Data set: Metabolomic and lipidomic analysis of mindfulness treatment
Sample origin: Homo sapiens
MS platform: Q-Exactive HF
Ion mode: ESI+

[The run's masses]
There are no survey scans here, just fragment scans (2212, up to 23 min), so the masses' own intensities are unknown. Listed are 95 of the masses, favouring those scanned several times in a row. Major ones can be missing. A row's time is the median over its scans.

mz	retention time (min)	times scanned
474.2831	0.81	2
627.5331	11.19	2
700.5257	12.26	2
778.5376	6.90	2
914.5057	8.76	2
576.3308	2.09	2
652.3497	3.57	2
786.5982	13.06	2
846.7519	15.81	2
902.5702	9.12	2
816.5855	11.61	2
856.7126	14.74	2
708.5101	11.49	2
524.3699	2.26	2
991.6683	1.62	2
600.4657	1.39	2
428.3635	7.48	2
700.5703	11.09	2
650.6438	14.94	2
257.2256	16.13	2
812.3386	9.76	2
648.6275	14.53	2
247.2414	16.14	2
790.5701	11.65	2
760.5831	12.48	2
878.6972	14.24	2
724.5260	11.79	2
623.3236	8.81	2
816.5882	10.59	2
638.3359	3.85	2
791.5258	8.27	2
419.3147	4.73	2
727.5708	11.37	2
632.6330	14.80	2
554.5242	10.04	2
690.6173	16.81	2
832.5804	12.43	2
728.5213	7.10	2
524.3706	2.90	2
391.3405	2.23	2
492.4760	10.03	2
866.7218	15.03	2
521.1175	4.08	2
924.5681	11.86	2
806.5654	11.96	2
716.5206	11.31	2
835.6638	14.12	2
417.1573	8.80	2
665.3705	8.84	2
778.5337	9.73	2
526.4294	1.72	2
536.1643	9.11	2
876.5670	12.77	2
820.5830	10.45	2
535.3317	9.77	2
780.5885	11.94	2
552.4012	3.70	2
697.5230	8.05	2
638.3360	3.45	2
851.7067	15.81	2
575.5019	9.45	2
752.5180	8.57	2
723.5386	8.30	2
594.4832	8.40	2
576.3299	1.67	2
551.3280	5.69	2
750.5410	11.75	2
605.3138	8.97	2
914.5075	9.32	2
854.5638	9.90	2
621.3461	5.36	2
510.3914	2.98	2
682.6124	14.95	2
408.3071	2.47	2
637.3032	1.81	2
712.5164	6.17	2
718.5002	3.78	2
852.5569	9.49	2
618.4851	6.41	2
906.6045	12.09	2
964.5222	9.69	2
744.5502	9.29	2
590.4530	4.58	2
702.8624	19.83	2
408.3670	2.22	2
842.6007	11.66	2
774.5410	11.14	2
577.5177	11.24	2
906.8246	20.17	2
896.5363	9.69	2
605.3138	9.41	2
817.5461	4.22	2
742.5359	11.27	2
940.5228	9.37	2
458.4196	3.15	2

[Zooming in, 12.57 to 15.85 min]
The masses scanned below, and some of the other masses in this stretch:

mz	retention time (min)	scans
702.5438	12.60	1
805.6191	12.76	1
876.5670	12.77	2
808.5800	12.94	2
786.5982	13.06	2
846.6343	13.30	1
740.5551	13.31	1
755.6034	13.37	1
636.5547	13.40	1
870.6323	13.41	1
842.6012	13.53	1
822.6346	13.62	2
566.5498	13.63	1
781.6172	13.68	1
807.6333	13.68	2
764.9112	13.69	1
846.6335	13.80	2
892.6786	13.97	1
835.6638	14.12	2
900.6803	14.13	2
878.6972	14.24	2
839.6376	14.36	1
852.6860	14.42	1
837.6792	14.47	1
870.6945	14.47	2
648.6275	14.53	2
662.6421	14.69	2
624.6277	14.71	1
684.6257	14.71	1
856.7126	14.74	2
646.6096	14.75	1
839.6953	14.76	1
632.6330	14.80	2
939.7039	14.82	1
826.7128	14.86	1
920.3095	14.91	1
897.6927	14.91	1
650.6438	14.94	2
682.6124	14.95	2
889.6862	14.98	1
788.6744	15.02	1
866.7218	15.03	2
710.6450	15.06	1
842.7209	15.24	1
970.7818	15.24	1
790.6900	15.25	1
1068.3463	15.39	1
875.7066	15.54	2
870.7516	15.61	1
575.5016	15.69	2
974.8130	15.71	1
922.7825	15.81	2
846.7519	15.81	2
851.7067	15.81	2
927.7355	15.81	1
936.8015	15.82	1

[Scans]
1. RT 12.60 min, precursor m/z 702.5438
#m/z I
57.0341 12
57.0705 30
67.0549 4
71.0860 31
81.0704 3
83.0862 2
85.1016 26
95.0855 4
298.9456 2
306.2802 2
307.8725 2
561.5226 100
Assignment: Tentative composition C39H77NO7P+. Confidence 0.82. Likely class: Glycerophospholipids.
Assigned peaks: 57.0341: C3H5O+; 57.0705: C4H9+; 71.0860: C5H11+; 85.1016: C6H13+; 561.5226: C37H69O3+

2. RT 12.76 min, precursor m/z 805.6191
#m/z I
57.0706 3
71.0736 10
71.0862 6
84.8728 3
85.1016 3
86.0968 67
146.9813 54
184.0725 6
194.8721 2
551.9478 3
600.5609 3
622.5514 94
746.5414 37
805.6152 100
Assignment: Fragments with one fitting formula: 86.0968 C5H12N+, 71.0862 C5H11+.

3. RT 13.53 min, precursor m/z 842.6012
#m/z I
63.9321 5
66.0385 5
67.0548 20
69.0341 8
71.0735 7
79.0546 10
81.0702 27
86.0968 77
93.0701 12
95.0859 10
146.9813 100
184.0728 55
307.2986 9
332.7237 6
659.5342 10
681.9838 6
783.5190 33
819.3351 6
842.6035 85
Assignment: A weak lead: PC O-40:6, C48H86NO7P, [M+Na]+. This ion alone may not settle the call. Confidence 0.68.
Assigned peaks: 67.0548: C5H7+; 69.0341: C4H5O+; 79.0546: C6H7+; 81.0702: C6H9+; 86.0968: C5H12N+; 93.0701: C7H9+; 95.0859: C7H11+; 146.9813: C2H5NaO4P+; 842.6035: precursor

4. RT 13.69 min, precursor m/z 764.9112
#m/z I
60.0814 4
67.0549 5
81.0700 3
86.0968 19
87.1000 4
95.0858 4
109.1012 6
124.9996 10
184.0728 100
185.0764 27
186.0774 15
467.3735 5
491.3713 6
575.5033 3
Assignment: Fragments with one fitting formula: 109.1012 C8H13+, 86.0968 C5H12N+.

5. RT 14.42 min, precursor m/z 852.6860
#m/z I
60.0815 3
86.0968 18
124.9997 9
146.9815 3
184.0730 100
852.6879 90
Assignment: A weak lead: PC O-42:4, C50H94NO7P, [M+H]+. Confidence 0.68.
Assigned peaks: 86.0968: C5H12N+; 124.9997: C2H6O4P+; 184.0730: C5H15NO4P+; 852.6879: precursor

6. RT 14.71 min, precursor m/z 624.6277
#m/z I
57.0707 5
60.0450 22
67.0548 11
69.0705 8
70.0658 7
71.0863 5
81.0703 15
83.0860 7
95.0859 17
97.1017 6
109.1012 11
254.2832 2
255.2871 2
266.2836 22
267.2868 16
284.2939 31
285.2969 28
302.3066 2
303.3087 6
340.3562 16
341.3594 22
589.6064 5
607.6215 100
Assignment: Composition C40H82NO3+; not identified further.

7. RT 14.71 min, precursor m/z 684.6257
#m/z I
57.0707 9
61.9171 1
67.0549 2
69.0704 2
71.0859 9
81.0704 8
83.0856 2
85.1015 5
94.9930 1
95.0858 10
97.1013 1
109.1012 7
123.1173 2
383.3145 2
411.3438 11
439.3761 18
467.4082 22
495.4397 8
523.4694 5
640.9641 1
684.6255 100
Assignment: A weak lead: Cer 43:2;O2, C43H83NO3, [M+Na]+. This ion alone may not settle the call. Confidence 0.54.
Assigned peaks: 57.0707: C4H9+; 67.0549: C5H7+; 69.0704: C5H9+; 71.0859: C5H11+; 81.0704: C6H9+; 83.0856: C6H11+; 85.1015: C6H13+; 95.0858: C7H11+; 97.1013: C7H13+; 109.1012: C8H13+; 123.1173: C9H15+; 684.6255: precursor

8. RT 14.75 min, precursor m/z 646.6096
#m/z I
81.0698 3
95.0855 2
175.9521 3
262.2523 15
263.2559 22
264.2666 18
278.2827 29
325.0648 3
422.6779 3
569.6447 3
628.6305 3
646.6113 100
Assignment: Probably Cer 40:0;O2, C40H81NO3, as [M+Na]+. This ion alone may not settle the call. Confidence 0.87.
Assigned peaks: 81.0698: C6H9+; 95.0855: C7H11+; 262.2523: C18H32N+; 264.2666: C16H35NNa+; 278.2827: C17H37NNa+; 646.6113: precursor

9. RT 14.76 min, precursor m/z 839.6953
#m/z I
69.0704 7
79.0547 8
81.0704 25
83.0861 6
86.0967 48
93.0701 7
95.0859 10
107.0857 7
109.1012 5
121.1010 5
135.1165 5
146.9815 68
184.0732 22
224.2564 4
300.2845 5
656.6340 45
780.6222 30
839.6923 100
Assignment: Mass differences fit C3H9N to 780.6222. Fragments with one fitting formula: 135.1165 C10H15+, 121.1010 C9H13+, 109.1012 C8H13+, 107.0857 C8H11+, 95.0859 C7H11+, 93.0701 C7H9+, 86.0967 C5H12N+, 83.0861 C6H11+, 81.0704 C6H9+, 79.0547 C6H7+, 69.0704 C5H9+.

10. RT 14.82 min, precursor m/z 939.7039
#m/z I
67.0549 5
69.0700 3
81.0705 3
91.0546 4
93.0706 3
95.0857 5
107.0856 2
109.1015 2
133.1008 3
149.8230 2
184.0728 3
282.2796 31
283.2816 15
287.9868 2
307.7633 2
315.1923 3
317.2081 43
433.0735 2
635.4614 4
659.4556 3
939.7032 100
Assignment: Fragments with one fitting formula: 133.1008 C10H13+, 109.1015 C8H13+, 107.0856 C8H11+, 95.0857 C7H11+, 93.0706 C7H9+, 91.0546 C7H7+, 81.0705 C6H9+, 69.0700 C5H9+, 67.0549 C5H7+.

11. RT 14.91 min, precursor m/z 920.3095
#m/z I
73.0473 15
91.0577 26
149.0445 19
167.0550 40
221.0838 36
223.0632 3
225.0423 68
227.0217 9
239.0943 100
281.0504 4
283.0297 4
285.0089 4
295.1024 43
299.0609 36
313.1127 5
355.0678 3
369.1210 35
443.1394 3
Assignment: Likely siloxane background ion. Confidence 0.95.

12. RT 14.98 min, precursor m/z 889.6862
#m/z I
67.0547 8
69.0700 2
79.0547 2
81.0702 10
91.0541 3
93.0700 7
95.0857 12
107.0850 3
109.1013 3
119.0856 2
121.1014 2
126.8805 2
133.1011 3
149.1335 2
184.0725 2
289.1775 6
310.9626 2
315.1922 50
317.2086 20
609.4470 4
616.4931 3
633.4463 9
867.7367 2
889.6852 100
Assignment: Fragments with one fitting formula: 133.1011 C10H13+, 109.1013 C8H13+, 107.0850 C8H11+, 95.0857 C7H11+, 93.0700 C7H9+, 91.0541 C7H7+, 81.0702 C6H9+, 67.0547 C5H7+.

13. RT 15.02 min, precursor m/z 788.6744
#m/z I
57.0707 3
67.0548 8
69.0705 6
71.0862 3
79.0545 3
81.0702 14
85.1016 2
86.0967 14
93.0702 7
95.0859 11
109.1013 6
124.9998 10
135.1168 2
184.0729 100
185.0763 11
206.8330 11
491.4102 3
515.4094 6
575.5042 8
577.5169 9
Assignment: Fragments with one fitting formula: 109.1013 C8H13+, 95.0859 C7H11+, 93.0702 C7H9+, 86.0967 C5H12N+, 81.0702 C6H9+, 69.0705 C5H9+, 67.0548 C5H7+.

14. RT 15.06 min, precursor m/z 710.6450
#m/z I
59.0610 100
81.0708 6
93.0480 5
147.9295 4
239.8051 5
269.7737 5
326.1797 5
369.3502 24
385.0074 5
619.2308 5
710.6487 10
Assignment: Fragments with one fitting formula: 81.0708 C6H9+, 59.0610 C2H7N2+.

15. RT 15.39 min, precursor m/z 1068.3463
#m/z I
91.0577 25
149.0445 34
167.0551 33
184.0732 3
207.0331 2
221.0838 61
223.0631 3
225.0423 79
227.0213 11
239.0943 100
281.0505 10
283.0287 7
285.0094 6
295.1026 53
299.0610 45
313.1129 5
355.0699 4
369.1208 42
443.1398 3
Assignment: Likely siloxane background ion. Confidence 0.95.

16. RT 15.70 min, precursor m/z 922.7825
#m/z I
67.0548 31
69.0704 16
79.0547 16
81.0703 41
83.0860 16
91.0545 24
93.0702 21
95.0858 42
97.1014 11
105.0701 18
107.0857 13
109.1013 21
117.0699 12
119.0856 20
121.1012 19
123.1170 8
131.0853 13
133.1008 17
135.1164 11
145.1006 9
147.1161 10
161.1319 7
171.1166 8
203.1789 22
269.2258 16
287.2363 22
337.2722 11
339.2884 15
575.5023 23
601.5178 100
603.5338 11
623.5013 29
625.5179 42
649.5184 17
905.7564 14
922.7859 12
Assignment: [M+NH4]+ of TG 56:7, C59H100O6 (rule-based lipid annotation).
Assigned peaks: 67.0548: C5H7+; 69.0704: C5H9+; 79.0547: C6H7+; 81.0703: C6H9+; 83.0860: C6H11+; 91.0545: C7H7+; 93.0702: C7H9+; 95.0858: C7H11+; 97.1014: C7H13+; 105.0701: C8H9+; 107.0857: C8H11+; 109.1013: C8H13+; 117.0699: C9H9+; 119.0856: C9H11+; 121.1012: C9H13+; 123.1170: C9H15+; 131.0853: C10H11+; 133.1008: C10H13+; 135.1164: C10H15+; 145.1006: C11H13+; 147.1161: C11H15+; 161.1319: C12H17+; 171.1166: C13H15+; 203.1789: C15H23+; 269.2258: C20H29+; 287.2363: C20H31O+; 339.2884: C21H39O3+; 575.5023: C37H67O4+; 601.5178: C39H69O4+; 603.5338: C39H71O4+; 623.5013: C41H67O4+; 625.5179: C41H69O4+; 649.5184: C43H69O4+; 905.7564: C59H101O6+ (loss of NH3); 922.7859: precursor

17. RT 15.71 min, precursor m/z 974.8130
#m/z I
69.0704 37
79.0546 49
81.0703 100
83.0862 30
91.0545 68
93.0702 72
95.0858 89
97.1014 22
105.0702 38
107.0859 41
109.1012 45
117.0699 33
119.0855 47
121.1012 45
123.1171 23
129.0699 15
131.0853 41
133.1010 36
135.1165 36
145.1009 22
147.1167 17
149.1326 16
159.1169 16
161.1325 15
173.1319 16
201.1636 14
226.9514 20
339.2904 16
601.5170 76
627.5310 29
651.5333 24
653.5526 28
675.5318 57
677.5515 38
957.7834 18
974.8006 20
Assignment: [M+NH4]+ of TG 60:9, C63H104O6 (rule-based lipid annotation).
Assigned peaks: 69.0704: C5H9+; 79.0546: C6H7+; 81.0703: C6H9+; 83.0862: C6H11+; 91.0545: C7H7+; 93.0702: C7H9+; 95.0858: C7H11+; 97.1014: C7H13+; 105.0702: C8H9+; 107.0859: C8H11+; 109.1012: C8H13+; 117.0699: C9H9+; 119.0855: C9H11+; 121.1012: C9H13+; 123.1171: C9H15+; 129.0699: C10H9+; 131.0853: C10H11+; 133.1010: C10H13+; 135.1165: C10H15+; 145.1009: C11H13+; 147.1167: C11H15+; 149.1326: C11H17+; 159.1169: C12H15+; 161.1325: C12H17+; 173.1319: C13H17+; 201.1636: C15H21+; 339.2904: C21H39O3+; 601.5170: C39H69O4+; 651.5333: C43H71O4+; 653.5526: C43H73O4+; 677.5515: C45H73O4+

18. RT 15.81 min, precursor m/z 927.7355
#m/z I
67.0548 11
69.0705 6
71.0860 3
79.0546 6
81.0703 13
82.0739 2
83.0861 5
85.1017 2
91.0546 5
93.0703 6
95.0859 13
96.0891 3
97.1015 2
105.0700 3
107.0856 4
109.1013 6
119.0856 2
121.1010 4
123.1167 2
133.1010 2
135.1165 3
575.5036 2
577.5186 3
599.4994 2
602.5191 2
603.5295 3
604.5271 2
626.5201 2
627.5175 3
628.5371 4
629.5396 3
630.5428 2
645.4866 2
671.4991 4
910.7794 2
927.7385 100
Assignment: Appears at about the same time as scan 16, and the two masses fit one molecule, C59H100O6, as [M+NH4]+ there and [M+Na]+ here. The ion is then C59H100NaO6+.
Assigned peaks: 67.0548: C5H7+; 69.0705: C5H9+; 71.0860: C5H11+; 79.0546: C6H7+; 81.0703: C6H9+; 83.0861: C6H11+; 85.1017: C6H13+; 91.0546: C7H7+; 93.0703: C7H9+; 95.0859: C7H11+; 97.1015: C7H13+; 105.0700: C8H9+; 107.0856: C8H11+; 109.1013: C8H13+; 119.0856: C9H11+; 121.1010: C9H13+; 123.1167: C9H15+; 133.1010: C10H13+; 135.1165: C10H15+; 599.4994: C37H68NaO4+; 627.5175: C44H67O2+; 671.4991: C43H68NaO4+; 927.7385: precursor

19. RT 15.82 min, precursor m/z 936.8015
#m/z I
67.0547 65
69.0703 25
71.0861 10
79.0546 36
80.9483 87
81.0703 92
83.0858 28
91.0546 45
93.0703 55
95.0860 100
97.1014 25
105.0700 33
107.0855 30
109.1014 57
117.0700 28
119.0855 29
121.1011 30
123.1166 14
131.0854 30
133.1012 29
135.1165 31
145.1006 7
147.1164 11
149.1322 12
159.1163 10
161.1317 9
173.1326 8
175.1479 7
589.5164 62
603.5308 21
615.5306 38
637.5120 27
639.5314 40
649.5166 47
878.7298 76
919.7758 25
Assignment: [M+NH4]+ of TG 57:7, C60H102O6 (rule-based lipid annotation). Sum composition; the individual chains are not resolved.
Assigned peaks: 67.0547: C5H7+; 69.0703: C5H9+; 71.0861: C5H11+; 79.0546: C6H7+; 81.0703: C6H9+; 83.0858: C6H11+; 91.0546: C7H7+; 93.0703: C7H9+; 95.0860: C7H11+; 97.1014: C7H13+; 105.0700: C8H9+; 107.0855: C8H11+; 109.1014: C8H13+; 117.0700: C9H9+; 119.0855: C9H11+; 121.1011: C9H13+; 123.1166: C9H15+; 131.0854: C10H11+; 133.1012: C10H13+; 135.1165: C10H15+; 145.1006: C11H13+; 147.1164: C11H15+; 149.1322: C11H17+; 159.1163: C12H15+; 173.1326: C13H17+; 175.1479: C13H19+; 649.5166: C43H69O4+; 919.7758: C60H103O6+ (loss of NH3)

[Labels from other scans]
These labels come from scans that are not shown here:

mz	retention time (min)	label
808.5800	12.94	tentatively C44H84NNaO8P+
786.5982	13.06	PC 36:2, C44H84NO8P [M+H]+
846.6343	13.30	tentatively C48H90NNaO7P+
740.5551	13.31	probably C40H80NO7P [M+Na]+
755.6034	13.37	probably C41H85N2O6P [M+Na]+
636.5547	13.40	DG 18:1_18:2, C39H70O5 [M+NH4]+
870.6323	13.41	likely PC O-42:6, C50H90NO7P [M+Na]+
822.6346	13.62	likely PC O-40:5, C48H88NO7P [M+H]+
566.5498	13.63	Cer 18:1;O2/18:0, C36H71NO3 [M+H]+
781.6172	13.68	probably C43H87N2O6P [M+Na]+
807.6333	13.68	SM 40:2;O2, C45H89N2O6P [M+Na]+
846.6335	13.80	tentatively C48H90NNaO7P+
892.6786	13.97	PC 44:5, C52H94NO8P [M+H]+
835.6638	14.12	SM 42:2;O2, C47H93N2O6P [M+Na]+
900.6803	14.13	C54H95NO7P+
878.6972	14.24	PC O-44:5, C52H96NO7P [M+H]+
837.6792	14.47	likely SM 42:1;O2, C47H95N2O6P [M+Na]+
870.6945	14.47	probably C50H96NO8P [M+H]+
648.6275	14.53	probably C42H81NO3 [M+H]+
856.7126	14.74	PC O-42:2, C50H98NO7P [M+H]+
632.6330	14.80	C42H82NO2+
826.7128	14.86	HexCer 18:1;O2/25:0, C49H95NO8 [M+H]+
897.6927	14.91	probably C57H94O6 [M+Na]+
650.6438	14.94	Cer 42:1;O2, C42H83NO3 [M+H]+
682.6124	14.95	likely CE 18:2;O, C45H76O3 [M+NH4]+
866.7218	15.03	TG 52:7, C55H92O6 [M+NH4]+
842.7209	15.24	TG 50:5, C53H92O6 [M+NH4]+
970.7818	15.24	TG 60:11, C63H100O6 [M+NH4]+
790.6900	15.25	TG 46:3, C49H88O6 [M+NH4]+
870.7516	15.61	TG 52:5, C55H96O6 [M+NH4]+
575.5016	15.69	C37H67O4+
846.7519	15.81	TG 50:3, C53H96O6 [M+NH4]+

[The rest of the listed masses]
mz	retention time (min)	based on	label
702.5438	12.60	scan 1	tentatively C39H77NO7P+
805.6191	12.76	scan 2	not assigned
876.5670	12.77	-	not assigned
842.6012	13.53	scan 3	tentatively PC O-40:6, C48H86NO7P [M+Na]+
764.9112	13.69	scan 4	not assigned
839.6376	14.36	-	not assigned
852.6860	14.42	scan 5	tentatively PC O-42:4, C50H94NO7P [M+H]+
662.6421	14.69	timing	probably [M+H]+ of the molecule that gives 684.6257 (tentatively Cer 43:2;O2)
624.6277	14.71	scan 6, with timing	probably [M+H]+ of the molecule that gives 646.6096 (likely Cer 40:0;O2)
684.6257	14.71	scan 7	tentatively Cer 43:2;O2, C43H83NO3 [M+Na]+
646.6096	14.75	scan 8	likely Cer 40:0;O2, C40H81NO3 [M+Na]+
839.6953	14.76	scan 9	not assigned
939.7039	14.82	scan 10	not assigned
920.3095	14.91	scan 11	probably a siloxane background ion
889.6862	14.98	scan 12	not assigned
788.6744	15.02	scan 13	not assigned
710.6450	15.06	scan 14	not assigned
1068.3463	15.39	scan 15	probably a siloxane background ion
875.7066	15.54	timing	probably [M+Na]+ of the molecule that gives 870.7516 (TG 52:5)
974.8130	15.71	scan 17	TG 60:9, C63H104O6 [M+NH4]+
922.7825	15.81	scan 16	TG 56:7, C59H100O6 [M+NH4]+
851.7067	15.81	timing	probably [M+Na]+ of the molecule that gives 846.7519 (TG 50:3)
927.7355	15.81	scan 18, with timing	probably [M+Na]+ of the molecule that gives 922.7825 (TG 56:7)
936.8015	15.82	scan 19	TG 57:7, C60H102O6 [M+NH4]+

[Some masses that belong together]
- At 14.71 min, 2 masses probably come from one molecule, tentatively Cer 43:2;O2 (C43H83NO3): 684.6257 [M+Na]+ and 662.6421 [M+H]+.
- At 14.75 min, 2 masses probably come from one molecule, likely Cer 40:0;O2 (C40H81NO3): 646.6096 [M+Na]+ and 624.6277 [M+H]+.
- At 15.61 min, 2 masses probably come from one molecule, TG 52:5 (C55H96O6): 870.7516 [M+NH4]+ and 875.7066 [M+Na]+.
- At 15.81 min, 2 masses probably come from one molecule, TG 56:7 (C59H100O6): 922.7825 [M+NH4]+ and 927.7355 [M+Na]+.
- At 15.81 min, 2 masses probably come from one molecule, TG 50:3 (C53H96O6): 846.7519 [M+NH4]+ and 851.7067 [M+Na]+.